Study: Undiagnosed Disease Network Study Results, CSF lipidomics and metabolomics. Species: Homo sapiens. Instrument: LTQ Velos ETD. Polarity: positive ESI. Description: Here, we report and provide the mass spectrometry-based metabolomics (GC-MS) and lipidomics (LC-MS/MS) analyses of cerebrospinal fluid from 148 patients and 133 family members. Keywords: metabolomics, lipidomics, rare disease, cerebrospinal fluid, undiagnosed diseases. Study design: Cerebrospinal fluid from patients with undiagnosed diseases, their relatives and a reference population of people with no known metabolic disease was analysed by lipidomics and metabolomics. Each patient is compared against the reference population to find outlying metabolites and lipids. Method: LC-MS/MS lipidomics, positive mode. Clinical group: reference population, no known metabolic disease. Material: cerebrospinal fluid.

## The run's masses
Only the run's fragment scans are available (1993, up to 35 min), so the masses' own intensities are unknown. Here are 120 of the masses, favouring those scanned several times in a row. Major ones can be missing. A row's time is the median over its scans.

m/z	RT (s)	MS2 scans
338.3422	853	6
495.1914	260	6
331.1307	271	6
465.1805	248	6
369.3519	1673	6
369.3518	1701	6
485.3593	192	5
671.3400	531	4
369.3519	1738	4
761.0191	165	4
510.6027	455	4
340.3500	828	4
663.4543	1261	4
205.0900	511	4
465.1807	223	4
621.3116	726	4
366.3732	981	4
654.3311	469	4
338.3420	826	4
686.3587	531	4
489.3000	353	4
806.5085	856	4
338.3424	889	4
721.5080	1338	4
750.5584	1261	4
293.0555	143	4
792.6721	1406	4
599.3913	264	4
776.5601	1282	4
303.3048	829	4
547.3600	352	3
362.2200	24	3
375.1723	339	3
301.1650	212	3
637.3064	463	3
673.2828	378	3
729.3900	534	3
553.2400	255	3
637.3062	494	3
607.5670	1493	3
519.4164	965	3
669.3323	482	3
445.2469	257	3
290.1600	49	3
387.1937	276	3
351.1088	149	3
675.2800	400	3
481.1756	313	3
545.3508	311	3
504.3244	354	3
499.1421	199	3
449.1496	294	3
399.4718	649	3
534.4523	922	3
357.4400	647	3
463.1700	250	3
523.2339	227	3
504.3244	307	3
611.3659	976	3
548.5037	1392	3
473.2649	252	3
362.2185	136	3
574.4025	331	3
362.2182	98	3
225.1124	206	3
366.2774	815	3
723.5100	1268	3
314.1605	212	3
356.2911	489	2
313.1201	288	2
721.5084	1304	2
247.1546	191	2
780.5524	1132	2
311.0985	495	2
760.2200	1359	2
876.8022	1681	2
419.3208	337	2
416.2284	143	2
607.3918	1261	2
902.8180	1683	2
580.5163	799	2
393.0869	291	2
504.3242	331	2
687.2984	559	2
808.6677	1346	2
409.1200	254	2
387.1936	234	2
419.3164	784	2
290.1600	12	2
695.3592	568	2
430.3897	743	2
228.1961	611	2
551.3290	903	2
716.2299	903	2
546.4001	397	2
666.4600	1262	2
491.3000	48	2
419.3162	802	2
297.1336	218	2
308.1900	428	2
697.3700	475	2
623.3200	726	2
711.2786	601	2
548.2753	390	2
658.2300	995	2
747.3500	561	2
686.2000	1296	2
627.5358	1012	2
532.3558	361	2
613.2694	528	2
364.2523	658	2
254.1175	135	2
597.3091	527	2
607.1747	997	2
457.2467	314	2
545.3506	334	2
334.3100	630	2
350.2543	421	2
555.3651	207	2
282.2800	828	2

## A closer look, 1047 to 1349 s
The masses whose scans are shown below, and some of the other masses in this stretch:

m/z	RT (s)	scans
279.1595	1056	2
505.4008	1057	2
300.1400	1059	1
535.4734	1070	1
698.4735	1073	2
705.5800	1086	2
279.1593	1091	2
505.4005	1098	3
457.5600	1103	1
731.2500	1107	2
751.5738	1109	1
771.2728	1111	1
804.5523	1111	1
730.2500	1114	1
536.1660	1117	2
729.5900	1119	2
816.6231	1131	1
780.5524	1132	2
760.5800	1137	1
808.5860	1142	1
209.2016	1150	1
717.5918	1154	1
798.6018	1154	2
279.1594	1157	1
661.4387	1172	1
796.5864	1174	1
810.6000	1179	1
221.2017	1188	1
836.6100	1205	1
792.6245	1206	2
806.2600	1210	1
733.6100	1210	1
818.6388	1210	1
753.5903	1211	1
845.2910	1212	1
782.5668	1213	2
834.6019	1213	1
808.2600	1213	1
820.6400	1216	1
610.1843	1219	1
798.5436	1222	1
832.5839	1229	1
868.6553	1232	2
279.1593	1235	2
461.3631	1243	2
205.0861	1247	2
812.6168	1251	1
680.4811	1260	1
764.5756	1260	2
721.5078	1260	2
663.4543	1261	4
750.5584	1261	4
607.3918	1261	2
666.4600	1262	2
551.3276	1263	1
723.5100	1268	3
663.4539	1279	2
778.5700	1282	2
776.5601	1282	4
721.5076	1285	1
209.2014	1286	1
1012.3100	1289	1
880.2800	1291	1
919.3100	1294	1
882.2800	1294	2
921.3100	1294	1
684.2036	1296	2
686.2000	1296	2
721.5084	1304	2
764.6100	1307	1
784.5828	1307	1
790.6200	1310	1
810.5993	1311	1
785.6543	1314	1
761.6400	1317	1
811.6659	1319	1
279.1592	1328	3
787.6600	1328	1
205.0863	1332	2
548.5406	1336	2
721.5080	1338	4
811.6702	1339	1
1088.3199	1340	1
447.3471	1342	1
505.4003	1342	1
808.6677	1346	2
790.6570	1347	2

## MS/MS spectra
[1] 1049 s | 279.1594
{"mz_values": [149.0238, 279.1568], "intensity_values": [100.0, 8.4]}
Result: C16H23O4+; most likely C16H22O4 as [M+H]+. No structure assigned. Class: Benzene and substituted derivatives.
Fragment ions: 149.0238 C8H5O3+ (C8H18O lost); 279.1568 C16H23O4+ (precursor)

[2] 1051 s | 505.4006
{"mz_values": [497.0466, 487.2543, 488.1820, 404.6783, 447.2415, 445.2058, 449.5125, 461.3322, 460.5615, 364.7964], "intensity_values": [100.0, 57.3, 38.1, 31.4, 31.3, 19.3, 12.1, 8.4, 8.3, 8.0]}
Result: Ion formula probably C30H53N2O4+. This scan alone may not settle the call.

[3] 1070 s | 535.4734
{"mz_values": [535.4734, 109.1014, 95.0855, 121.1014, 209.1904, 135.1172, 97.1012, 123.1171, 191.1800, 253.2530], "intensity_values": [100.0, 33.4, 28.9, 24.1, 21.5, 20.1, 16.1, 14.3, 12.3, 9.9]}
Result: Ion formula C34H63O4+; adduct and structure open. Class: Glycerolipids.
Fragment ions: 95.0855 C7H11+; 97.1012 C7H13+; 109.1014 C8H13+; 121.1014 C9H13+; 123.1171 C9H15+; 135.1172 C10H15+; 191.1800 C14H23+; 209.1904 C14H25O+; 253.2530 C17H33O+; 535.4734 C34H63O4+ (precursor)

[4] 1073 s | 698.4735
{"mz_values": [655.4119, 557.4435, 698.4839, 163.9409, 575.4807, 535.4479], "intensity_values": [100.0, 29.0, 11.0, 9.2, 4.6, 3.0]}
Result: Ion formula C36H70NNaO8P+; adduct and structure open. This scan alone may not settle the call.

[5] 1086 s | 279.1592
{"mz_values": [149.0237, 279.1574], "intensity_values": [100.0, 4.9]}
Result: C16H23O4+; most likely C16H22O4 as [M+H]+. No structure assigned. Class: Benzene and substituted derivatives.
Fragment ions: 149.0237 C8H5O3+ (C8H18O lost); 279.1574 C16H23O4+ (precursor)

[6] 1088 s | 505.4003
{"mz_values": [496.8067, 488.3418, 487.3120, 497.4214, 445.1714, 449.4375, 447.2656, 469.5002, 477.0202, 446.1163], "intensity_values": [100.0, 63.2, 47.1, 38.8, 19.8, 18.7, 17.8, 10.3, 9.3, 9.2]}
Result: Ion formula probably C30H53N2O4+. This scan alone may not settle the call. Much of the strong signal is not assigned to this ion.

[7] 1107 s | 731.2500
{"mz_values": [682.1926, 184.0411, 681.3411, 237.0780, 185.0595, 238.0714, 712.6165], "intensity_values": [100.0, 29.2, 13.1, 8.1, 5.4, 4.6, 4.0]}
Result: Ion C36H41BrFN8O3+; neutral C36H40BrFN8O3, RDBE 20; structure open.
Fragment ions: 184.0411 C8H7FNO3+; 682.1926 C35H34BrFN7O2+

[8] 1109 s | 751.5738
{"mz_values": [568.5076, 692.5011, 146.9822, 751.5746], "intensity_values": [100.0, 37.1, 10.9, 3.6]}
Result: [M+Na]+ of SM 36:2;O2, C41H81N2O6P.
Fragment ions: 146.9822 C2H5NaO4P+; 568.5076 C36H67NNaO2+ (C5H14NO4P lost); 692.5011 C38H72NNaO6P+ (C3H9N lost); 751.5746 C41H81N2NaO6P+ (precursor)

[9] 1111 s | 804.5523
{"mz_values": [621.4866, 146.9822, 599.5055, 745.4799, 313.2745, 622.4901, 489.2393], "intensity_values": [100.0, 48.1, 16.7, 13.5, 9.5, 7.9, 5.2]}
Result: C44H80NNaO8P+; most likely C44H80NO8P as [M+Na]+. No structure assigned. Class: Glycerophospholipids.
Fragment ions: 146.9822 C2H5NaO4P+; 313.2745 C19H37O3+; 489.2393 C25H39NaO6P+; 599.5055 C39H67O4+; 745.4799 C41H71NaO8P+ (C3H9N lost)

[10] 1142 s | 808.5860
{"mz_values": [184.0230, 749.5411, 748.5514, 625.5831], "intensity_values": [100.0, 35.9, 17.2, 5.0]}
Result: Ion formula C46H83NO8P+; adduct and structure open. This scan alone may not settle the call.

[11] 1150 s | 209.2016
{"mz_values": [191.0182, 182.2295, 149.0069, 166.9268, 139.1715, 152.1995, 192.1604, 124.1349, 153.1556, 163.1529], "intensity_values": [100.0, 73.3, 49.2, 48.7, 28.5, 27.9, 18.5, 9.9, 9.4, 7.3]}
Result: Ion formula C13H25N2+; adduct and structure open. This scan alone may not settle the call. Much of the strong signal is not assigned to this ion.

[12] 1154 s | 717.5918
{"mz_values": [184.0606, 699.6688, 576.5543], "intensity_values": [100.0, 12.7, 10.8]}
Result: Ion formula probably C40H82N2O6P+. This scan alone may not settle the call.

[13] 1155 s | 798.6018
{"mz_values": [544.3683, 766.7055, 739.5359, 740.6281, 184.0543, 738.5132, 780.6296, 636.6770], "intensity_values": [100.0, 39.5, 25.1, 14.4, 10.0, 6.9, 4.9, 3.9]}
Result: Ion formula C45H85NO8P+; adduct and structure open. This scan alone may not settle the call. Much of the strong signal is not assigned to this ion.

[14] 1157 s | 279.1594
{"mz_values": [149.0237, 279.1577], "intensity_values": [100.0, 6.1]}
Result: C16H23O4+; most likely C16H22O4 as [M+H]+. No structure assigned. Class: Benzene and substituted derivatives.
Fragment ions: 149.0237 C8H5O3+ (C8H18O lost); 279.1577 C16H23O4+ (precursor)
Structure candidates for C16H22O4 [M+H]+, most likely first: Octyl hydrogen phthalate, CCCCCCCCOC(=O)c1ccccc1C(=O)O (0.28); Dibutyl phthalate, CCCCOC(=O)c1ccccc1C(=O)OCCCC (0.07); Diisobutyl phthalate, CC(C)COC(=O)c1ccccc1C(=O)OCC(C)C (0.07); something else (0.58)

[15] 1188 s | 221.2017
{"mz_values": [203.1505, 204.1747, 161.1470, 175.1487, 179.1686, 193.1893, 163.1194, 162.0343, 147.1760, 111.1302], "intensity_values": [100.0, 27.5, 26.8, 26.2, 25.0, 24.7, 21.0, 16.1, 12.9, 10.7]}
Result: Ion formula probably C14H25N2+. This scan alone may not settle the call. Much of the strong signal is not assigned to this ion.

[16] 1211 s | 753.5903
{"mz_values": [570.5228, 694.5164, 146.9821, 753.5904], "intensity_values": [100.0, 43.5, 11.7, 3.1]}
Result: [M+Na]+ of SM 36:1;O2, C41H83N2O6P.
Fragment ions: 146.9821 C2H5NaO4P+; 570.5228 C36H69NNaO2+ (C5H14NO4P lost); 694.5164 C38H74NNaO6P+ (C3H9N lost); 753.5904 C41H83N2NaO6P+ (precursor)

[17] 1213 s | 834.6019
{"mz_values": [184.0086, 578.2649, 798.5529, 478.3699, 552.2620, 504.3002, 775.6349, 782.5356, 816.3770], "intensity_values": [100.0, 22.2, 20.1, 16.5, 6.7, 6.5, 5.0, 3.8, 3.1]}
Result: Ion formula probably C48H85NO8P+.

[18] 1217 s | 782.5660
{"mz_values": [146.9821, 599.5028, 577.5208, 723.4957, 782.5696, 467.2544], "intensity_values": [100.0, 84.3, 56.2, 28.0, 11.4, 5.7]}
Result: [M+Na]+ of PC 34:1, C42H82NO8P.
Fragment ions: 146.9821 C2H5NaO4P+; 467.2544 C23H41NaO6P+; 577.5208 C37H69O4+; 723.4957 C39H73NaO8P+ (C3H9N lost); 782.5696 C42H82NNaO8P+ (precursor)

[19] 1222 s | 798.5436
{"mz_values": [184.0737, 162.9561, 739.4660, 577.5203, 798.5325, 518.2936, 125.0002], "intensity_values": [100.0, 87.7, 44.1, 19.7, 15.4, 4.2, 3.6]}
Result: C42H82KNO8P+; most likely C42H82NO8P as [M+K]+. No structure assigned. Class: Glycerophospholipids.
Fragment ions: 162.9561 C2H5KO4P+; 577.5203 C37H69O4+

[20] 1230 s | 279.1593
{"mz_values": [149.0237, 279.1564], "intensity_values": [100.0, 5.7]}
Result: C16H23O4+; most likely C16H22O4 as [M+H]+. No structure assigned. Class: Benzene and substituted derivatives.
Fragment ions: 149.0237 C8H5O3+ (C8H18O lost)

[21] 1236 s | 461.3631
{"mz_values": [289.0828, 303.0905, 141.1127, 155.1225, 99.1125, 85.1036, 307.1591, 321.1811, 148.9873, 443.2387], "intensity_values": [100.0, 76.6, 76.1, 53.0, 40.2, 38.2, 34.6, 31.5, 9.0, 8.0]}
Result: Ion formula C29H49O4+; adduct and structure open. This scan alone may not settle the call. Much of the strong signal is not assigned to this ion.

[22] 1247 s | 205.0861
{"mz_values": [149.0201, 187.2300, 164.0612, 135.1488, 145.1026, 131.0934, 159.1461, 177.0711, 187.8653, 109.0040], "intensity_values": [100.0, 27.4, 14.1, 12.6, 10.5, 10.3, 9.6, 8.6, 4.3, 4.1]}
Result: Ion formula C12H13O3+; adduct and structure open. This scan alone may not settle the call. Much of the strong signal is not assigned to this ion.

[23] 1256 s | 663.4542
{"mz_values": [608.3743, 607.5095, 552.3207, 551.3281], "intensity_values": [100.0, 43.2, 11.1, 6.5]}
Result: Ion formula C42H64O4P+; adduct and structure open. This scan alone may not settle the call. Much of the strong signal is not assigned to this ion.

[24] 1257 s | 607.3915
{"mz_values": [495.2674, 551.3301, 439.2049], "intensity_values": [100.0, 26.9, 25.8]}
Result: C38H56O4P+; most likely C38H55O4P as [M+H]+. No structure assigned. Class: Organic phosphoric acids and derivatives.
Fragment ions: 439.2049 C26H32O4P+ (C12H24 lost); 495.2674 C30H40O4P+ (C8H16 lost); 551.3301 C34H48O4P+ (C4H8 lost)
Structure candidates for C38H55O4P [M+H]+, most likely first: CC(C)(C)c1ccc(OP(=O)(Oc2ccc(C(C)(C)C)cc2C(C)(C)C)Oc2ccc(C(C)(C)C)cc2C(C)(C)C)cc1 (in silico) (0.16); (2-tert-butylphenyl) bis(2,4-ditert-butylphenyl) phosphate, CC(C)(C)c1ccc(OP(=O)(Oc2ccccc2C(C)(C)C)Oc2ccc(C(C)(C)C)cc2C(C)(C)C)c(C(C)(C)C)c1 (0.04); something else (0.80)

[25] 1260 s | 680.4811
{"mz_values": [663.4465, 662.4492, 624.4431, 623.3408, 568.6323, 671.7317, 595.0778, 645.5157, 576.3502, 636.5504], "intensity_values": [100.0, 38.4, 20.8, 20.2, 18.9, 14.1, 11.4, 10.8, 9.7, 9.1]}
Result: Ion formula probably C42H67NO4P+. Another ion of the same compound would help confirm this.

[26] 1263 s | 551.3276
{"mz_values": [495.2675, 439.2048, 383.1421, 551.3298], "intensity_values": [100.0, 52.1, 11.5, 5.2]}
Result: C34H48O4P+; most likely C34H47O4P as [M+H]+. No structure assigned.
Fragment ions: 383.1421 C22H24O4P+ (C12H24 lost); 439.2048 C26H32O4P+ (C8H16 lost); 495.2675 C30H40O4P+ (C4H8 lost); 551.3298 C34H48O4P+ (precursor)
Structure candidates for C34H47O4P [M+H]+, most likely first: bis(2,4-ditert-butylphenyl) phenyl phosphate, CC(C)(C)c1ccc(OP(=O)(Oc2ccccc2)Oc2ccc(C(C)(C)C)cc2C(C)(C)C)c(C(C)(C)C)c1 (0.28); CC(C)(C)c1ccc(OP(=O)(Oc2ccc(C(C)(C)C)cc2)Oc2ccc(C(C)(C)C)cc2C(C)(C)C)cc1 (in silico) (0.03); something else (0.69)

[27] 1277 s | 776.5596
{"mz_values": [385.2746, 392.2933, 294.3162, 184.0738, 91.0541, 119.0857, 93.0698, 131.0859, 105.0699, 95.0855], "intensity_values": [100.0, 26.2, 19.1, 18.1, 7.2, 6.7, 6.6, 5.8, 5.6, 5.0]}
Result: Ion formula C45H79NO7P+; adduct and structure open. Class: Glycerophospholipids.
Fragment ions: 91.0541 C7H7+; 93.0698 C7H9+; 95.0855 C7H11+; 105.0699 C8H9+; 119.0857 C9H11+; 131.0859 C10H11+; 184.0738 C5H15NO4P+; 294.3162 C20H40N+; 385.2746 C25H37O3+; 392.2933 C20H43NO4P+

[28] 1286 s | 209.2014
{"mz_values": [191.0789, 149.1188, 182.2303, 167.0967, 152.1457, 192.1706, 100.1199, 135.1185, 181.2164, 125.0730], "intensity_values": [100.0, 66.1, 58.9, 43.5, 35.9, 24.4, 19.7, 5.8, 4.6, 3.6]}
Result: Ion formula C13H25N2+; adduct and structure open. This scan alone may not settle the call.

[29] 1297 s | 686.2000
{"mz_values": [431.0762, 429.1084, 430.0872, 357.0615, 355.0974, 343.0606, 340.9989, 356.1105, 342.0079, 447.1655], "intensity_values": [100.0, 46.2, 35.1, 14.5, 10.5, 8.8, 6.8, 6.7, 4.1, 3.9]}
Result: Likely siloxane background ion. This scan alone may not settle the call.

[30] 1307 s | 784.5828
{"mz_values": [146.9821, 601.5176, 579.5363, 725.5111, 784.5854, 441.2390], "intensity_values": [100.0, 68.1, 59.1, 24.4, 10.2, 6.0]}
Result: Ion formula probably C42H84NNaO8P+. Class: Glycerophospholipids.
Fragment ions: 146.9821 C2H5NaO4P+; 441.2390 C21H39NaO6P+; 579.5363 C37H71O4+; 601.5176 C37H70NaO4+ (C5H14NO4P lost); 725.5111 C39H75NaO8P+ (C3H9N lost); 784.5854 C42H84NNaO8P+ (precursor)

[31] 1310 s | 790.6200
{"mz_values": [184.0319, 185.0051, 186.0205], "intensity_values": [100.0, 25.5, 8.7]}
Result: Ion formula probably C47H84NO8+.

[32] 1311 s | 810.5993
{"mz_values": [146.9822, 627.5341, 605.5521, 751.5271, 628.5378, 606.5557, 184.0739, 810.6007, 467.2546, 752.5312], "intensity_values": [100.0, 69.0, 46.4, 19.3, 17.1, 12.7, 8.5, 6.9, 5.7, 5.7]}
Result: Ion formula C44H86NNaO8P+; adduct and structure open. Class: Glycerophospholipids.
Fragment ions: 146.9822 C2H5NaO4P+; 467.2546 C23H41NaO6P+; 605.5521 C39H73O4+; 751.5271 C41H77NaO8P+ (C3H9N lost); 810.6007 C44H86NNaO8P+ (precursor)

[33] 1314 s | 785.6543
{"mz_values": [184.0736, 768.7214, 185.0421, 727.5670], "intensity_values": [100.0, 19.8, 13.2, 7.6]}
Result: Level 3: SM 40:2;O2 | C45H89N2O6P | [M+H]+.
Fragment ions: 184.0736 C5H15NO4P+

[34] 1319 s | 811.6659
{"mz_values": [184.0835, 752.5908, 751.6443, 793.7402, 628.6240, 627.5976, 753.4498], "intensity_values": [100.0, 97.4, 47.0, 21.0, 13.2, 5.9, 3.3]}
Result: Ion formula probably C47H92N2O6P+. This scan alone may not settle the call.

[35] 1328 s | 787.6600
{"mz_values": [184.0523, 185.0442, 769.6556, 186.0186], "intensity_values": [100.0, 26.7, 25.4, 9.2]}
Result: Ion formula probably C45H90N2O6P+. The selected precursor is its M+2 isotope peak.

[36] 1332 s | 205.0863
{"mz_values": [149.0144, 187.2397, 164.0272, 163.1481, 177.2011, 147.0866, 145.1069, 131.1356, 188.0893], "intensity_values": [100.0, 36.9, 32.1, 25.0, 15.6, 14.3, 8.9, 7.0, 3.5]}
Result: Ion formula probably C12H13O3+. This scan alone may not settle the call. Much of the strong signal is not assigned to this ion.

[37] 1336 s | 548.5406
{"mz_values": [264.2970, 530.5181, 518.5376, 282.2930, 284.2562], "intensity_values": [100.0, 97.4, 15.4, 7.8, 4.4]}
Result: Ion formula C36H70NO2+; adduct and structure open. This scan alone may not settle the call. Much of the strong signal is not assigned to this ion.

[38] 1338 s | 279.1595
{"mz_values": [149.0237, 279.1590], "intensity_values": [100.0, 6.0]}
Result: C16H23O4+; most likely C16H22O4 as [M+H]+. No structure assigned. Class: Benzene and substituted derivatives.
Fragment ions: 149.0237 C8H5O3+ (C8H18O lost); 279.1590 C16H23O4+ (precursor)
Structure candidates for C16H22O4 [M+H]+, most likely first: Dibutyl phthalate, CCCCOC(=O)c1ccccc1C(=O)OCCCC (0.30); Diisobutyl phthalate, CC(C)COC(=O)c1ccccc1C(=O)OCC(C)C (0.06); Octyl hydrogen phthalate, CCCCCCCCOC(=O)c1ccccc1C(=O)O (0.05); something else (0.59)

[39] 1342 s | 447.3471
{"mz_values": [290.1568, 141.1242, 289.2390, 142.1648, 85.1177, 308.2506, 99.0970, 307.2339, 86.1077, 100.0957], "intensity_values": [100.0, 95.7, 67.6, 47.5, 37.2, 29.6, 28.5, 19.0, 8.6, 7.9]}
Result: Ion formula probably C28H47O4+. Much of the strong signal is not assigned to this ion.

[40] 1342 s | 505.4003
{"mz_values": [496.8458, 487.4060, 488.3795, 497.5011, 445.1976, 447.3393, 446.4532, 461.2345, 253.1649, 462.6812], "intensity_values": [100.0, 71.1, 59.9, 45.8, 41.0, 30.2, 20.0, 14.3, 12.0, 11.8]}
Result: Ion formula probably C30H53N2O4+. This scan alone may not settle the call.

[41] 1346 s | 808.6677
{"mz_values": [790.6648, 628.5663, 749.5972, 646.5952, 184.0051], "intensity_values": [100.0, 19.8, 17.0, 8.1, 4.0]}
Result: Ion formula probably C48H90NO8+.

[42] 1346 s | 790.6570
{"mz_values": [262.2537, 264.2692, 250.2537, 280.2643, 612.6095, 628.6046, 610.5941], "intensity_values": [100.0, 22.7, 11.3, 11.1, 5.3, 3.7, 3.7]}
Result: Tentatively the lipid HexCer 42:3;O2 (C48H89NO8, [M+H-H2O]+).
Fragment ions: 250.2537 C17H32N+; 262.2537 C18H32N+; 264.2692 C18H34N+; 280.2643 C18H34NO+; 612.6095 C42H78NO+ (C6H10O6 lost)

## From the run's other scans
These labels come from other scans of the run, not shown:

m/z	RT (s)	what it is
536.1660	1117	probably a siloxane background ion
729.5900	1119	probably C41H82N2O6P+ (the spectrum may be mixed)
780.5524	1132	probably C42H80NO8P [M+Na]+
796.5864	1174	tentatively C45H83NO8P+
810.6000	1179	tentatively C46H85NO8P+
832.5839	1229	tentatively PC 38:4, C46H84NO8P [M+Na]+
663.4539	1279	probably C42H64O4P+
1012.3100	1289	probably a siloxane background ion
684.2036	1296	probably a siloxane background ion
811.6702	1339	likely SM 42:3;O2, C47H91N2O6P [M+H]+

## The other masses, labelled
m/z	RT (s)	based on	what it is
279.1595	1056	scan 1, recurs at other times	probably C16H22O4 [M+H]+ (perhaps background, or a peak's tail)
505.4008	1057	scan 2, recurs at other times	tentatively C30H53N2O4+ (perhaps background, or a peak's tail)
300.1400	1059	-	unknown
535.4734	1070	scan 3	C34H63O4+
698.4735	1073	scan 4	probably C36H70NNaO8P+
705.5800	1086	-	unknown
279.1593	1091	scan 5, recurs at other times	probably C16H22O4 [M+H]+ (perhaps background, or a peak's tail)
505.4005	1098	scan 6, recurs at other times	tentatively C30H53N2O4+ (the spectrum may be mixed) (perhaps background, or a peak's tail)
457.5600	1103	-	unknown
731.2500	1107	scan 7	C36H41BrFN8O3+
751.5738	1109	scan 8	SM 36:2;O2, C41H81N2O6P [M+Na]+
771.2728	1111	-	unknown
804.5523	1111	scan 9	probably C44H80NO8P [M+Na]+
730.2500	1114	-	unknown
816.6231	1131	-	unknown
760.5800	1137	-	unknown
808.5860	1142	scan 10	probably C46H83NO8P+
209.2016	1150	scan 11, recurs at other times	probably C13H25N2+ (the spectrum may be mixed) (perhaps background, or a peak's tail)
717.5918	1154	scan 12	tentatively C40H82N2O6P+
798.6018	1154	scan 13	probably C45H85NO8P+ (the spectrum may be mixed)
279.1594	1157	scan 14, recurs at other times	probably C16H22O4 [M+H]+ (perhaps background, or a peak's tail)
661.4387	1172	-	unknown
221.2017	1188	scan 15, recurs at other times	tentatively C14H25N2+ (the spectrum may be mixed) (perhaps background, or a peak's tail)
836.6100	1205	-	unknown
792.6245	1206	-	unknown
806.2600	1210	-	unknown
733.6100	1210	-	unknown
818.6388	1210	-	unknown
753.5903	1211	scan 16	SM 36:1;O2, C41H83N2O6P [M+Na]+
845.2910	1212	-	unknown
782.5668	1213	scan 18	PC 34:1, C42H82NO8P [M+Na]+
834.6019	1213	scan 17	tentatively C48H85NO8P+
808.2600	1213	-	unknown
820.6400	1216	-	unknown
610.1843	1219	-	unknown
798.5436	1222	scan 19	probably C42H82NO8P [M+K]+
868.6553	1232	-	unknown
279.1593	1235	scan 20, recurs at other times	probably C16H22O4 [M+H]+ (perhaps background, or a peak's tail)
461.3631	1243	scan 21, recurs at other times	probably C29H49O4+ (the spectrum may be mixed) (perhaps background, or a peak's tail)
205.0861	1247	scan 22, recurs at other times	probably C12H13O3+ (the spectrum may be mixed) (perhaps background, or a peak's tail)
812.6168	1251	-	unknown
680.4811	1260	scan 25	tentatively C42H67NO4P+
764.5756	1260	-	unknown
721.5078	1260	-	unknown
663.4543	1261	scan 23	probably C42H64O4P+ (the spectrum may be mixed)
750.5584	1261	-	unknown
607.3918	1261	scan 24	probably C38H55O4P [M+H]+
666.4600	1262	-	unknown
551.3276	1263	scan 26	probably C34H47O4P [M+H]+
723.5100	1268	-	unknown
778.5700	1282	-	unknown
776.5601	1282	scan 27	C45H79NO7P+
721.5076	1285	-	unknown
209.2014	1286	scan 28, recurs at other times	probably C13H25N2+ (perhaps background, or a peak's tail)
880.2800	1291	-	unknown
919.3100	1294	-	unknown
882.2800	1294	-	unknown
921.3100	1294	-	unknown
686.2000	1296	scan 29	probably a siloxane background ion
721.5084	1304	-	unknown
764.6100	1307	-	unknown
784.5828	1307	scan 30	tentatively C42H84NNaO8P+
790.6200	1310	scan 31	tentatively C47H84NO8+
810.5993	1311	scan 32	C44H86NNaO8P+
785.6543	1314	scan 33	SM 40:2;O2, C45H89N2O6P [M+H]+
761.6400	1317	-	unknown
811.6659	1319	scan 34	tentatively C47H92N2O6P+
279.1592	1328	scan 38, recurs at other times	probably C16H22O4 [M+H]+ (perhaps background, or a peak's tail)
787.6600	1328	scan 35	perhaps an isotope peak of C45H90N2O6P+
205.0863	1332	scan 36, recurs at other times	tentatively C12H13O3+ (the spectrum may be mixed) (perhaps background, or a peak's tail)
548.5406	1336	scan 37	probably C36H70NO2+ (the spectrum may be mixed)
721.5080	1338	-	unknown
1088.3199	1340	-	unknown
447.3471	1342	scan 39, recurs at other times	tentatively C28H47O4+ (the spectrum may be mixed) (perhaps background, or a peak's tail)
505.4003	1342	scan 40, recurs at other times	tentatively C30H53N2O4+ (perhaps background, or a peak's tail)
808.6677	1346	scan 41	tentatively C48H90NO8+
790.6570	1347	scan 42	tentatively HexCer 42:3;O2, C48H89NO8 [M+H-H2O]+